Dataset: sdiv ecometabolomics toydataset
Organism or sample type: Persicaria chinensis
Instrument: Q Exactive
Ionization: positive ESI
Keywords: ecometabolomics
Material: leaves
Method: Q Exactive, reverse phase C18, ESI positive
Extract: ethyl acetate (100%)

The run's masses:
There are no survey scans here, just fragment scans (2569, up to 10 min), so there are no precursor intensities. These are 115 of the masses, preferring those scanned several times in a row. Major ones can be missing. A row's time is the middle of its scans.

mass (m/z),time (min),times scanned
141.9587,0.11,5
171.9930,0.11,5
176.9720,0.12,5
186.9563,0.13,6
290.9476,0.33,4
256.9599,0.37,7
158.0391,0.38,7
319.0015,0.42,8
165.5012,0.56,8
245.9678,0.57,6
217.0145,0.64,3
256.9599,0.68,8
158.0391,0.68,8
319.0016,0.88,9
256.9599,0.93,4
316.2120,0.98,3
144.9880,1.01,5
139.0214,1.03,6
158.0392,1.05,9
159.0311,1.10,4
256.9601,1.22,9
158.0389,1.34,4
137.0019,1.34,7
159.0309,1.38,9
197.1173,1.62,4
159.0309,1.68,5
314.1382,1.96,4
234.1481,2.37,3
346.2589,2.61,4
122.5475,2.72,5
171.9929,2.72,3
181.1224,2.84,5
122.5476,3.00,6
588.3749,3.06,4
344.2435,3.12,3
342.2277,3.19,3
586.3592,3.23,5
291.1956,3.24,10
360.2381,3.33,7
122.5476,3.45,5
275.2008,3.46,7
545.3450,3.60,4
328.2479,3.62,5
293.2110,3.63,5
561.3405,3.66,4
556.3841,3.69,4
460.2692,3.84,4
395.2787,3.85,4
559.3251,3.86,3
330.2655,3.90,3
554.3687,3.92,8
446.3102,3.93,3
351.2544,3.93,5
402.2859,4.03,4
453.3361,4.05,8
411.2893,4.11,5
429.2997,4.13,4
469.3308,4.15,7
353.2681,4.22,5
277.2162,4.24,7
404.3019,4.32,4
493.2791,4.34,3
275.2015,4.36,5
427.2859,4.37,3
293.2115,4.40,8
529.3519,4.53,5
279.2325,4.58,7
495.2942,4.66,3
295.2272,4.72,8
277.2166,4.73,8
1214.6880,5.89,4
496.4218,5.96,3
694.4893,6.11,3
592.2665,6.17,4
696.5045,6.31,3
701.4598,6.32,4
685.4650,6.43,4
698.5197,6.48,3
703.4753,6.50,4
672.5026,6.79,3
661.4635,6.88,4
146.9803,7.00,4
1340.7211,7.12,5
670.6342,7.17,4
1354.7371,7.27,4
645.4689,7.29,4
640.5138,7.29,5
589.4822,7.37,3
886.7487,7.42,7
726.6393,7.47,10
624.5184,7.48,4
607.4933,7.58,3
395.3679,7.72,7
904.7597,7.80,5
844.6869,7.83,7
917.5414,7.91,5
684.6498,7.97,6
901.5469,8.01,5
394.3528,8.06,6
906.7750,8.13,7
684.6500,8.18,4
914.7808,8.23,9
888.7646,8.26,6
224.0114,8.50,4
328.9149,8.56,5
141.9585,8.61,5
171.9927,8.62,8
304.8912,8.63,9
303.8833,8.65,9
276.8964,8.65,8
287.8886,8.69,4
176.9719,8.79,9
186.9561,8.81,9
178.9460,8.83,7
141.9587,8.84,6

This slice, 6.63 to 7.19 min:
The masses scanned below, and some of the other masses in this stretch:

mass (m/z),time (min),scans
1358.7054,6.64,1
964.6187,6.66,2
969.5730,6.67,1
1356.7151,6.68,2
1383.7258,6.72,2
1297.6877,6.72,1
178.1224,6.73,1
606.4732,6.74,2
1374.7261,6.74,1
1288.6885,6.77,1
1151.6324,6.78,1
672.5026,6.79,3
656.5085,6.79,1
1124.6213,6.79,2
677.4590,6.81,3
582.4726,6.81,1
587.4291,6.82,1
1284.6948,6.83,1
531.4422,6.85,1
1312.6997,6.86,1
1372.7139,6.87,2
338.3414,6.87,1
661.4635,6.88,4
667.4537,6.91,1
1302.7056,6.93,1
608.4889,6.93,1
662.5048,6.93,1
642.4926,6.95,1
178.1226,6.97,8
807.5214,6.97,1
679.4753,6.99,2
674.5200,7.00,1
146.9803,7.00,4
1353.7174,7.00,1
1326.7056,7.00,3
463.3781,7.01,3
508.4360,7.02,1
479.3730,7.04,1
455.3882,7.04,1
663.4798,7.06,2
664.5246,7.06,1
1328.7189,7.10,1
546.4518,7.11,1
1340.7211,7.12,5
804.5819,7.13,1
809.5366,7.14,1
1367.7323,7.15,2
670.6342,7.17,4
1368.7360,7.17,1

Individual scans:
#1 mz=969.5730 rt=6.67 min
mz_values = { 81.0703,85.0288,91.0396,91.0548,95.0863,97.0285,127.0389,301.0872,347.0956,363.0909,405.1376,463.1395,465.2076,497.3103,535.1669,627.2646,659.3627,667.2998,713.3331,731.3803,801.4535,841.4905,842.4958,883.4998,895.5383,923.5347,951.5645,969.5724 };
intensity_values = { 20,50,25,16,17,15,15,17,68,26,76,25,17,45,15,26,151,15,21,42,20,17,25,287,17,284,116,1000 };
Neutral losses: H2O to 951.5645, C2H6O to 923.5347. Small ions: 95.0863 C7H11+, 91.0548 C7H7+, 91.0396 C3H7O3+, 85.0288 C4H5O2+, 81.0703 C6H9+.

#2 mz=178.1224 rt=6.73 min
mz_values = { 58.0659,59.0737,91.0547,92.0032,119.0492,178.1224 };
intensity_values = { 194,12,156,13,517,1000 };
The ion is C11H16NO+. (p = 1.00). Class: Benzene and substituted derivatives.
Peak assignments:
  58.0659: C3H8N+
  91.0547: C7H7+ (C4H9NO lost)
  119.0492: C8H7O+ (C3H9N lost)
  178.1224: precursor
Ranked candidates for C11H16NO [M]+:
  0.34 (3-formylphenyl)methyl-trimethylazanium, C[N+](C)(C)Cc1cccc(C=O)c1
  0.27 (2-formylphenyl)methyl-trimethylazanium, C[N+](C)(C)Cc1ccccc1C=O
  0.16 trimethyl(phenacyl)azanium, C[N+](C)(C)CC(=O)c1ccccc1
  0.04 (4-formylphenyl)methyl-trimethylazanium, C[N+](C)(C)Cc1ccc(C=O)cc1
  0.19 other

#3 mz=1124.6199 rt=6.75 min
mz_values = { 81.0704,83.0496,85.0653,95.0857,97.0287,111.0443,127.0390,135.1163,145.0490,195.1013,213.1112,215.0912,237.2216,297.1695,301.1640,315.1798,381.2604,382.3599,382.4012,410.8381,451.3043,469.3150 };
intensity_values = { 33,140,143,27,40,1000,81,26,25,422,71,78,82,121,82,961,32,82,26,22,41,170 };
Small ions: 85.0653 C5H9O+, 83.0496 C5H7O+.

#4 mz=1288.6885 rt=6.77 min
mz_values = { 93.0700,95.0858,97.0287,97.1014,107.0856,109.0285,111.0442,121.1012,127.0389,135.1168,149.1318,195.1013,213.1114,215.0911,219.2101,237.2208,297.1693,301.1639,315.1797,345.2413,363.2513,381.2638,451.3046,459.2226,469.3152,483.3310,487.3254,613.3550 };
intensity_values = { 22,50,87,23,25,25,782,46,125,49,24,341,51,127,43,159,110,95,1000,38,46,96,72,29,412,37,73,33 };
Ion C60H106NO28+, likely [M+NH4]+ of C60H102O28; structure open. (p = 0.78). Class: Steroids and steroid derivatives.
Peak assignments:
  95.0858: C7H11+
  97.0287: C5H5O2+
  111.0442: C6H7O2+
  121.1012: C9H13+
  127.0389: C6H7O3+
  135.1168: C10H15+
  195.1013: C11H15O3+
  213.1114: C11H17O4+
  215.0911: C10H15O5+
  219.2101: C16H27+
  237.2208: C16H29O+
  297.1693: C16H25O5+
  301.1639: C15H25O6+
  315.1797: C16H27O6+
  381.2638: C22H37O5+
  451.3046: C26H43O6+
  469.3152: C26H45O7+
  487.3254: C26H47O8+
Ranked candidates for C60H102O28 [M+NH4]+:
  0.04 CC(CCC(OC1OC(COC2OC(CO)C(O)C(O)C2O)CC(O)C1OC1OC(CO)C(O)C(O)C1O)C(C)(C)O)C1CCC2(C)C3CC=C4C(CCC(OC5OC(CO)C(O)C(OC6OC(CO)C(O)C(O)C6O)C5O)C4(C)C)C3(C)C(O)CC12C
  0.04 11-deoxymorgrosideV, CC(CCC(OC1OC(COC2OC(CO)C(O)C(O)C2O)C(O)C(O)C1OC1OC(CO)C(O)C(O)C1O)C(C)(C)O)C1CCC2(C)C3CC=C4C(CCC(OC5OC(COC6OC(CO)C(O)C(O)C6O)C(O)C(O)C5O)C4(C)C)C3(C)CCC12C
  0.03 11-Deoxyisomogroside V, CC(CCC(OC1OC(COC2OC(CO)C(O)C(O)C2O)C(O)C(O)C1OC1OC(CO)C(O)C(O)C1O)C(C)(C)O)C1CCC2(C)C3CC=C4C(CCC(OC5OC(CO)C(OC6OC(CO)C(O)C(O)C6O)C(O)C5O)C4(C)C)C3(C)CCC12C
  0.03 CC(CCC(OC1OC(COC2OC(CO)C(O)C(O)C2O)C(O)C(O)C1OC1CC(O)C(O)C(CO)O1)C(C)(C)O)C1CCC2(C)C3CC=C4C(CCC(OC5OC(CO)C(OC6OC(CO)C(O)C(O)C6O)C(O)C5O)C4(C)C)C3(C)C(O)CC12C
  0.86 other

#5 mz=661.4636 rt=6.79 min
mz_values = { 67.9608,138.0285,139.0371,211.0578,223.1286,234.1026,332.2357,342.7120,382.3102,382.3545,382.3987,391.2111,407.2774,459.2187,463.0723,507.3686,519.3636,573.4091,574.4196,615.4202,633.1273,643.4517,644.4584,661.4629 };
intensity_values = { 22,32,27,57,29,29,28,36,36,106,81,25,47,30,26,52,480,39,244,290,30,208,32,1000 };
Ion C37H66NaO8+, likely [M+Na]+ of C37H66O8; structure open. (p = 0.92). Class: Fatty Acyls.
Peak assignments:
  139.0371: C5H8NaO3+
  211.0578: C8H12NaO5+
  391.2111: C20H32NaO6+
  519.3636: C29H52NaO6+
  574.4196: C33H59NaO6+•
  643.4517: C37H64NaO7+ (H2O lost)
  661.4629: precursor
Ranked candidates for C37H66O8 [M+Na]+:
  0.09 CCCCCCCCCCCCCCCC(=O)OCC(O)COC(=O)CC=CCC1C(O)CC(O)C1C=CC(O)CCCCC
  0.07 Bullatalicin, CCCCCCCCCCC(O)C1CCC(C(O)CCC(O)C2CCC(CCCCCCCC(O)CC3=CC(C)OC3=O)O2)O1
  0.05 CCCCCCCCCCCCCCCC(=O)OC(CO)COC(=O)CC=CCC1C(O)CC(O)C1C=CC(O)CCCCC
  0.79 other

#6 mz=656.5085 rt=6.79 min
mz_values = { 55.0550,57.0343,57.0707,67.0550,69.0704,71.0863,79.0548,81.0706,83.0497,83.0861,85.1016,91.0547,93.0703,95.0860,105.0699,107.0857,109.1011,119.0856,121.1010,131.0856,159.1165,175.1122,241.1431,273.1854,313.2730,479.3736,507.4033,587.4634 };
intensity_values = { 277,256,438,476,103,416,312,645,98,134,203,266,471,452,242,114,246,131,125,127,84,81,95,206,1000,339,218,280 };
Ion C37H70NO8+, likely [M+NH4]+ of C37H66O8; structure open. (p = 0.96). Class: Fatty Acyls.
Peak assignments:
  55.0550: C4H7+
  57.0343: C3H5O+
  57.0707: C4H9+
  67.0550: C5H7+
  69.0704: C5H9+
  71.0863: C5H11+
  79.0548: C6H7+
  81.0706: C6H9+
  83.0497: C5H7O+
  83.0861: C6H11+
  85.1016: C6H13+
  91.0547: C7H7+
  93.0703: C7H9+
  95.0860: C7H11+
  105.0699: C8H9+
  107.0857: C8H11+
  109.1011: C8H13+
  119.0856: C9H11+
  121.1010: C9H13+
  131.0856: C10H11+
  159.1165: C12H15+
  175.1122: C12H15O+
  241.1431: C13H21O4+
  273.1854: C18H25O2+
  313.2730: C19H37O3+
  479.3736: C29H51O5+
  507.4033: C31H55O5+
Ranked candidates for C37H66O8 [M+NH4]+:
  0.08 CCCCCCCCCCCCCCCC(=O)OCC(O)COC(=O)CC=CCC1C(O)CC(O)C1C=CC(O)CCCCC
  0.04 Bullatalicin, CCCCCCCCCCC(O)C1CCC(C(O)CCC(O)C2CCC(CCCCCCCC(O)CC3=CC(C)OC3=O)O2)O1
  0.88 other

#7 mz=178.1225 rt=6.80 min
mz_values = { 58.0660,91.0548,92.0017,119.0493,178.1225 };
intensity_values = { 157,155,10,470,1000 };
The ion is C11H16NO+. (p = 1.00). Class: Benzene and substituted derivatives.
Peak assignments:
  58.0660: C3H8N+
  91.0548: C7H7+ (C4H9NO lost)
  119.0493: C8H7O+ (C3H9N lost)
  178.1225: precursor
Ranked candidates for C11H16NO [M]+:
  0.34 (3-formylphenyl)methyl-trimethylazanium, C[N+](C)(C)Cc1cccc(C=O)c1
  0.27 (2-formylphenyl)methyl-trimethylazanium, C[N+](C)(C)Cc1ccccc1C=O
  0.16 trimethyl(phenacyl)azanium, C[N+](C)(C)CC(=O)c1ccccc1
  0.04 (4-formylphenyl)methyl-trimethylazanium, C[N+](C)(C)Cc1ccc(C=O)cc1
  0.19 other

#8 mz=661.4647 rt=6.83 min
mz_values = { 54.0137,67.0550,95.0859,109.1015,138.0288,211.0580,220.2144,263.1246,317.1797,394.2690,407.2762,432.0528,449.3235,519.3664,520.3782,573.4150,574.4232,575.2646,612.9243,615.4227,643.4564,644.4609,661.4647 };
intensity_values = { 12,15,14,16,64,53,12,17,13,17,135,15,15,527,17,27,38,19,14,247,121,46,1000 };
Ion C37H66NaO8+, likely [M+Na]+ of C37H66O8; structure open. (p = 0.93). Class: Fatty Acyls.
Peak assignments:
  211.0580: C8H12NaO5+
  407.2762: C22H40NaO5+
  615.4227: C35H60NaO7+ (C2H6O lost)
  643.4564: C37H64NaO7+ (H2O lost)
  661.4647: precursor
Ranked candidates for C37H66O8 [M+Na]+:
  0.09 CCCCCCCCCCCCCCCC(=O)OCC(O)COC(=O)CC=CCC1C(O)CC(O)C1C=CC(O)CCCCC
  0.07 Bullatalicin, CCCCCCCCCCC(O)C1CCC(C(O)CCC(O)C2CCC(CCCCCCCC(O)CC3=CC(C)OC3=O)O2)O1
  0.05 CCCCCCCCCCCCCCCC(=O)OC(CO)COC(=O)CC=CCC1C(O)CC(O)C1C=CC(O)CCCCC
  0.79 other

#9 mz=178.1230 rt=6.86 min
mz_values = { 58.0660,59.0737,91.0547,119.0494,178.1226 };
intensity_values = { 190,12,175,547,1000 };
The ion is C11H16NO+. (p = 1.00). Class: Benzene and substituted derivatives.
Peak assignments:
  58.0660: C3H8N+
  91.0547: C7H7+ (C4H9NO lost)
  119.0494: C8H7O+ (C3H9N lost)
  178.1226: precursor
Ranked candidates for C11H16NO [M]+:
  0.34 (3-formylphenyl)methyl-trimethylazanium, C[N+](C)(C)Cc1cccc(C=O)c1
  0.27 (2-formylphenyl)methyl-trimethylazanium, C[N+](C)(C)Cc1ccccc1C=O
  0.16 trimethyl(phenacyl)azanium, C[N+](C)(C)CC(=O)c1ccccc1
  0.04 (4-formylphenyl)methyl-trimethylazanium, C[N+](C)(C)Cc1ccc(C=O)cc1
  0.19 other

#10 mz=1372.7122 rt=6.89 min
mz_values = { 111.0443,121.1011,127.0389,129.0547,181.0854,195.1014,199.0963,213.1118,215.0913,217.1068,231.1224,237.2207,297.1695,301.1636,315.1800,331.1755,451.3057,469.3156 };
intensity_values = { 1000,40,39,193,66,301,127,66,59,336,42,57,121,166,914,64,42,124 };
Ion formula probably C64H110NO30+. (p = 0.58).
Peak assignments:
  111.0443: C6H7O2+
  129.0547: C6H9O3+
  181.0854: C10H13O3+
  195.1014: C11H15O3+
  199.0963: C10H15O4+
  213.1118: C11H17O4+
  215.0913: C10H15O5+
  217.1068: C10H17O5+
  231.1224: C11H19O5+
  237.2207: C16H29O+
  297.1695: C16H25O5+
  301.1636: C15H25O6+
  315.1800: C16H27O6+
  331.1755: C16H27O7+
  451.3057: C26H43O6+
  469.3156: C26H45O7+

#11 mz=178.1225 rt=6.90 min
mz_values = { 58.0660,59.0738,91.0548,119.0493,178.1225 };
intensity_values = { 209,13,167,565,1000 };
The ion is C11H16NO+. (p = 1.00). Class: Benzene and substituted derivatives.
Peak assignments:
  58.0660: C3H8N+
  91.0548: C7H7+ (C4H9NO lost)
  119.0493: C8H7O+ (C3H9N lost)
  178.1225: precursor
Ranked candidates for C11H16NO [M]+:
  0.34 (3-formylphenyl)methyl-trimethylazanium, C[N+](C)(C)Cc1cccc(C=O)c1
  0.27 (2-formylphenyl)methyl-trimethylazanium, C[N+](C)(C)Cc1ccccc1C=O
  0.16 trimethyl(phenacyl)azanium, C[N+](C)(C)CC(=O)c1ccccc1
  0.04 (4-formylphenyl)methyl-trimethylazanium, C[N+](C)(C)Cc1ccc(C=O)cc1
  0.19 other

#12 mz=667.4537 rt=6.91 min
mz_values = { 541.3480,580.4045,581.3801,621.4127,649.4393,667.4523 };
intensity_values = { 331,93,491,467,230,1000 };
Neutral losses: C2H6O to 621.4127. Tentative formulas, best first: C48H59O2+, score 0.24.

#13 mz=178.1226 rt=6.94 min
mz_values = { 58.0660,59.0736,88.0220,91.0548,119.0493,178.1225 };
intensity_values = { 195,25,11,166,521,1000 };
The ion is C11H16NO+. (p = 1.00). Class: Benzene and substituted derivatives.
Peak assignments:
  58.0660: C3H8N+
  91.0548: C7H7+ (C4H9NO lost)
  119.0493: C8H7O+ (C3H9N lost)
  178.1225: precursor
Ranked candidates for C11H16NO [M]+:
  0.34 (3-formylphenyl)methyl-trimethylazanium, C[N+](C)(C)Cc1cccc(C=O)c1
  0.27 (2-formylphenyl)methyl-trimethylazanium, C[N+](C)(C)Cc1ccccc1C=O
  0.16 trimethyl(phenacyl)azanium, C[N+](C)(C)CC(=O)c1ccccc1
  0.04 (4-formylphenyl)methyl-trimethylazanium, C[N+](C)(C)Cc1ccc(C=O)cc1
  0.19 other

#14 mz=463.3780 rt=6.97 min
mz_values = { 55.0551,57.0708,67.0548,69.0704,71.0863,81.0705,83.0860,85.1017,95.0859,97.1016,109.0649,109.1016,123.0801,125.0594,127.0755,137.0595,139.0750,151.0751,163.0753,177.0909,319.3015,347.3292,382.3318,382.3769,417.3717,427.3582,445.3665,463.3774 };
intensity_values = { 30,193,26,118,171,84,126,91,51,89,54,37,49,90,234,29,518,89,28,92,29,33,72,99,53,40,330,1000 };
The ion is C29H51O4+. (p = 0.98).
Peak assignments:
  55.0551: C4H7+
  57.0708: C4H9+
  67.0548: C5H7+
  69.0704: C5H9+
  71.0863: C5H11+
  81.0705: C6H9+
  83.0860: C6H11+
  85.1017: C6H13+
  95.0859: C7H11+
  97.1016: C7H13+
  109.0649: C7H9O+
  109.1016: C8H13+
  123.0801: C8H11O+
  125.0594: C7H9O2+
  127.0755: C7H11O2+
  137.0595: C8H9O2+
  139.0750: C8H11O2+
  151.0751: C9H11O2+
  163.0753: C10H11O2+
  177.0909: C11H13O2+
  319.3015: C22H39O+
  417.3717: C28H49O2+ (CH2O2 lost)
  427.3582: C29H47O2+ (2 H2O lost)
  445.3665: C29H49O3+ (H2O lost)
  463.3774: precursor

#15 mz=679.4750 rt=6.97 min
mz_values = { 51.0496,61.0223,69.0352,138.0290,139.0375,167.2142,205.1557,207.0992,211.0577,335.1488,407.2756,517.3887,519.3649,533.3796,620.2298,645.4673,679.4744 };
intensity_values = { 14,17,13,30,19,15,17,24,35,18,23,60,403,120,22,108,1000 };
Ion C37H68NaO9+, likely [M+Na]+ of C37H68O9; structure open. (p = 0.96).
Peak assignments:
  139.0375: C5H8NaO3+
  205.1557: C12H22NaO+
  207.0992: C10H16NaO3+
  211.0577: C8H12NaO5+
  407.2756: C22H40NaO5+
  517.3887: C30H54NaO5+
  519.3649: C29H52NaO6+
  533.3796: C30H54NaO6+
  679.4744: precursor

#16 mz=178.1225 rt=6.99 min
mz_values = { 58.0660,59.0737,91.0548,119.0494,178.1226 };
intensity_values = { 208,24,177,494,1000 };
The ion is C11H16NO+. (p = 1.00). Class: Benzene and substituted derivatives.
Peak assignments:
  58.0660: C3H8N+
  91.0548: C7H7+ (C4H9NO lost)
  119.0494: C8H7O+ (C3H9N lost)
  178.1226: precursor
Ranked candidates for C11H16NO [M]+:
  0.34 (3-formylphenyl)methyl-trimethylazanium, C[N+](C)(C)Cc1cccc(C=O)c1
  0.27 (2-formylphenyl)methyl-trimethylazanium, C[N+](C)(C)Cc1ccccc1C=O
  0.16 trimethyl(phenacyl)azanium, C[N+](C)(C)CC(=O)c1ccccc1
  0.04 (4-formylphenyl)methyl-trimethylazanium, C[N+](C)(C)Cc1ccc(C=O)cc1
  0.19 other

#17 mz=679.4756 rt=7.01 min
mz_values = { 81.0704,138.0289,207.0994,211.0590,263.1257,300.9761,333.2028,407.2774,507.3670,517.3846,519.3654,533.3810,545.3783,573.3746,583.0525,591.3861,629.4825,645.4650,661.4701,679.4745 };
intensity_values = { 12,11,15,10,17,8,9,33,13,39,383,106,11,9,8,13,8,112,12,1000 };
Ion C37H68NaO9+, likely [M+Na]+ of C37H68O9; structure open. (p = 0.97).
Peak assignments:
  263.1257: C13H20NaO4+
  517.3846: C30H54NaO5+
  519.3654: C29H52NaO6+
  533.3810: C30H54NaO6+
  679.4745: precursor

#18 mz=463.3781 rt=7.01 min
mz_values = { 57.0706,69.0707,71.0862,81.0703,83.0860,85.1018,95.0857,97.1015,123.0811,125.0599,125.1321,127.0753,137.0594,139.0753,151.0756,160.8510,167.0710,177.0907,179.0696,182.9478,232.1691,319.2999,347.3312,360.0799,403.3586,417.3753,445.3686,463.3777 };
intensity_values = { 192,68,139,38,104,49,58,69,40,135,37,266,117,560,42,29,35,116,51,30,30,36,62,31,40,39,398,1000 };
The ion is C29H51O4+. (p = 0.98).
Peak assignments:
  57.0706: C4H9+
  69.0707: C5H9+
  71.0862: C5H11+
  81.0703: C6H9+
  83.0860: C6H11+
  85.1018: C6H13+
  95.0857: C7H11+
  97.1015: C7H13+
  123.0811: C8H11O+
  125.0599: C7H9O2+
  125.1321: C9H17+
  127.0753: C7H11O2+
  137.0594: C8H9O2+
  139.0753: C8H11O2+
  151.0756: C9H11O2+
  167.0710: C9H11O3+
  177.0907: C11H13O2+
  179.0696: C10H11O3+
  319.2999: C22H39O+
  347.3312: C24H43O+
  403.3586: C27H47O2+ (C2H4O2 lost)
  417.3753: C28H49O2+ (CH2O2 lost)
  445.3686: C29H49O3+ (H2O lost)
  463.3777: precursor

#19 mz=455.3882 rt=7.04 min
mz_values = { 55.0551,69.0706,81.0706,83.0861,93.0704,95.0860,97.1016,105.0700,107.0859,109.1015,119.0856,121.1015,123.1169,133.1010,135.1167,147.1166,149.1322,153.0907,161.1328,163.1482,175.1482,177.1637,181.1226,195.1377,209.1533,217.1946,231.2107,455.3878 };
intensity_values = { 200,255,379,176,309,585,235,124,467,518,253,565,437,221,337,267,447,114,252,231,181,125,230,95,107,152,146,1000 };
The ion is C31H51O2+. (p = 0.96). Class: Prenol lipids.
Peak assignments:
  55.0551: C4H7+
  69.0706: C5H9+
  81.0706: C6H9+
  83.0861: C6H11+
  93.0704: C7H9+
  95.0860: C7H11+
  97.1016: C7H13+
  105.0700: C8H9+
  107.0859: C8H11+
  109.1015: C8H13+
  119.0856: C9H11+
  121.1015: C9H13+
  123.1169: C9H15+
  133.1010: C10H13+
  135.1167: C10H15+
  147.1166: C11H15+
  149.1322: C11H17+
  153.0907: C9H13O2+
  161.1328: C12H17+
  163.1482: C12H19+
  175.1482: C13H19+
  177.1637: C13H21+
  181.1226: C11H17O2+
  195.1377: C12H19O2+
  209.1533: C13H21O2+
  217.1946: C16H25+
  231.2107: C17H27+
  455.3878: precursor

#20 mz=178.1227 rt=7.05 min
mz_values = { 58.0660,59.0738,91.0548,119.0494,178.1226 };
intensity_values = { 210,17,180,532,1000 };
The ion is C11H16NO+. (p = 1.00). Class: Benzene and substituted derivatives.
Peak assignments:
  58.0660: C3H8N+
  91.0548: C7H7+ (C4H9NO lost)
  119.0494: C8H7O+ (C3H9N lost)
  178.1226: precursor
Ranked candidates for C11H16NO [M]+:
  0.34 (3-formylphenyl)methyl-trimethylazanium, C[N+](C)(C)Cc1cccc(C=O)c1
  0.27 (2-formylphenyl)methyl-trimethylazanium, C[N+](C)(C)Cc1ccccc1C=O
  0.16 trimethyl(phenacyl)azanium, C[N+](C)(C)CC(=O)c1ccccc1
  0.04 (4-formylphenyl)methyl-trimethylazanium, C[N+](C)(C)Cc1ccc(C=O)cc1
  0.19 other

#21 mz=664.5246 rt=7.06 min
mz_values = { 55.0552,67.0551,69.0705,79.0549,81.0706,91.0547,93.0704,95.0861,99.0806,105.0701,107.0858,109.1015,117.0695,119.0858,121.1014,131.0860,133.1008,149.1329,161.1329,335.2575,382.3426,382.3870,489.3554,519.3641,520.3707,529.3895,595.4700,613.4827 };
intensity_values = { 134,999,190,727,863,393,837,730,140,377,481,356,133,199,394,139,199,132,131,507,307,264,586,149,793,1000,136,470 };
Small ions: 161.1329 C12H17+, 149.1329 C11H17+, 133.1008 C10H13+, 131.0860 C10H11+, 121.1014 C9H13+, 119.0858 C9H11+, 117.0695 C9H9+, 109.1015 C8H13+, 107.0858 C8H11+, 105.0701 C8H9+, 95.0861 C7H11+, 93.0704 C7H9+, 91.0547 C7H7+, 81.0706 C6H9+, 79.0549 C6H7+, 69.0705 C5H9+, 67.0551 C5H7+, 55.0552 C4H7+. Possible markers: 91.0547 (benzyl or tropylium).

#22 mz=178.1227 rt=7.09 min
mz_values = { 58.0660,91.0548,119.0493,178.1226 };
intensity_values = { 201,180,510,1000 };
The ion is C11H16NO+. (p = 1.00). Class: Benzene and substituted derivatives.
Peak assignments:
  58.0660: C3H8N+
  91.0548: C7H7+ (C4H9NO lost)
  119.0493: C8H7O+ (C3H9N lost)
  178.1226: precursor
Ranked candidates for C11H16NO [M]+:
  0.34 (3-formylphenyl)methyl-trimethylazanium, C[N+](C)(C)Cc1cccc(C=O)c1
  0.27 (2-formylphenyl)methyl-trimethylazanium, C[N+](C)(C)Cc1ccccc1C=O
  0.16 trimethyl(phenacyl)azanium, C[N+](C)(C)CC(=O)c1ccccc1
  0.04 (4-formylphenyl)methyl-trimethylazanium, C[N+](C)(C)Cc1ccc(C=O)cc1
  0.19 other

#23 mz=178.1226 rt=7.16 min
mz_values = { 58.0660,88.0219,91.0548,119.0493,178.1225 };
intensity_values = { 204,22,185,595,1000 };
The ion is C11H16NO+. (p = 1.00). Class: Benzene and substituted derivatives.
Peak assignments:
  58.0660: C3H8N+
  91.0548: C7H7+ (C4H9NO lost)
  119.0493: C8H7O+ (C3H9N lost)
  178.1225: precursor
Ranked candidates for C11H16NO [M]+:
  0.34 (3-formylphenyl)methyl-trimethylazanium, C[N+](C)(C)Cc1cccc(C=O)c1
  0.27 (2-formylphenyl)methyl-trimethylazanium, C[N+](C)(C)Cc1ccccc1C=O
  0.16 trimethyl(phenacyl)azanium, C[N+](C)(C)CC(=O)c1ccccc1
  0.04 (4-formylphenyl)methyl-trimethylazanium, C[N+](C)(C)Cc1ccc(C=O)cc1
  0.19 other

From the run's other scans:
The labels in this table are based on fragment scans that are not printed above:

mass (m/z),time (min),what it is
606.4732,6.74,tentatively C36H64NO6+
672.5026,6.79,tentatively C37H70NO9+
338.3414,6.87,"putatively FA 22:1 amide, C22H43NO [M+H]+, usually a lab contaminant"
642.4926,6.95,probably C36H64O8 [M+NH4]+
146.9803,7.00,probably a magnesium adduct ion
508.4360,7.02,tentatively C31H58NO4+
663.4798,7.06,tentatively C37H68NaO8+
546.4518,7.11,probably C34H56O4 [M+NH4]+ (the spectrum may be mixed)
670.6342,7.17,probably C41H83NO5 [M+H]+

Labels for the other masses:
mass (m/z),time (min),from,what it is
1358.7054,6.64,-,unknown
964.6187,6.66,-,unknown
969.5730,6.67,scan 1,unknown
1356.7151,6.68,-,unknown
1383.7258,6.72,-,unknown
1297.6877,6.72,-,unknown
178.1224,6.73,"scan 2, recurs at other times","C11H16NO+ (perhaps background, or a peak's tail)"
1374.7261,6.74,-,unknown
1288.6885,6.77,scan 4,probably C60H102O28 [M+NH4]+
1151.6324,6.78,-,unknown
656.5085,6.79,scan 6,probably C37H66O8 [M+NH4]+
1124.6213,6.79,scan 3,unknown
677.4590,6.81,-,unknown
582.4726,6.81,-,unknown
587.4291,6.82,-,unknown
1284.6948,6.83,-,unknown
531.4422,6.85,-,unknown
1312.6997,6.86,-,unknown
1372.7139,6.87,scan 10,tentatively C64H110NO30+
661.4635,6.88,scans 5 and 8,probably C37H66O8 [M+Na]+
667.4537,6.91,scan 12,unknown
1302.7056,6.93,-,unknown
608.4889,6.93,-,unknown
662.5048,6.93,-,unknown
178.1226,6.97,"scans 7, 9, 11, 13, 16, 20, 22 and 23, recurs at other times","C11H16NO+ (perhaps background, or a peak's tail)"
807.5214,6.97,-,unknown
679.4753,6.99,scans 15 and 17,probably C37H68O9 [M+Na]+
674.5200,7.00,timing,probably [M+NH4]+ of the molecule that gives 679.4753 (C37H68O9)
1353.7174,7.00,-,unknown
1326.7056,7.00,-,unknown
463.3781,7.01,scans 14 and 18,C29H51O4+
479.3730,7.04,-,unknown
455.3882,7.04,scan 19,C31H51O2+
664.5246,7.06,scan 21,unknown
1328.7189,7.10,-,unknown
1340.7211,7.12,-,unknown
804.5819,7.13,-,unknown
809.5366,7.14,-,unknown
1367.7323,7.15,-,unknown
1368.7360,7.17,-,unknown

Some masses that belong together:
- At 6.99 min, 2 masses probably come from one molecule, C37H68O9: 679.4753 [M+Na]+ and 674.5200 [M+NH4]+.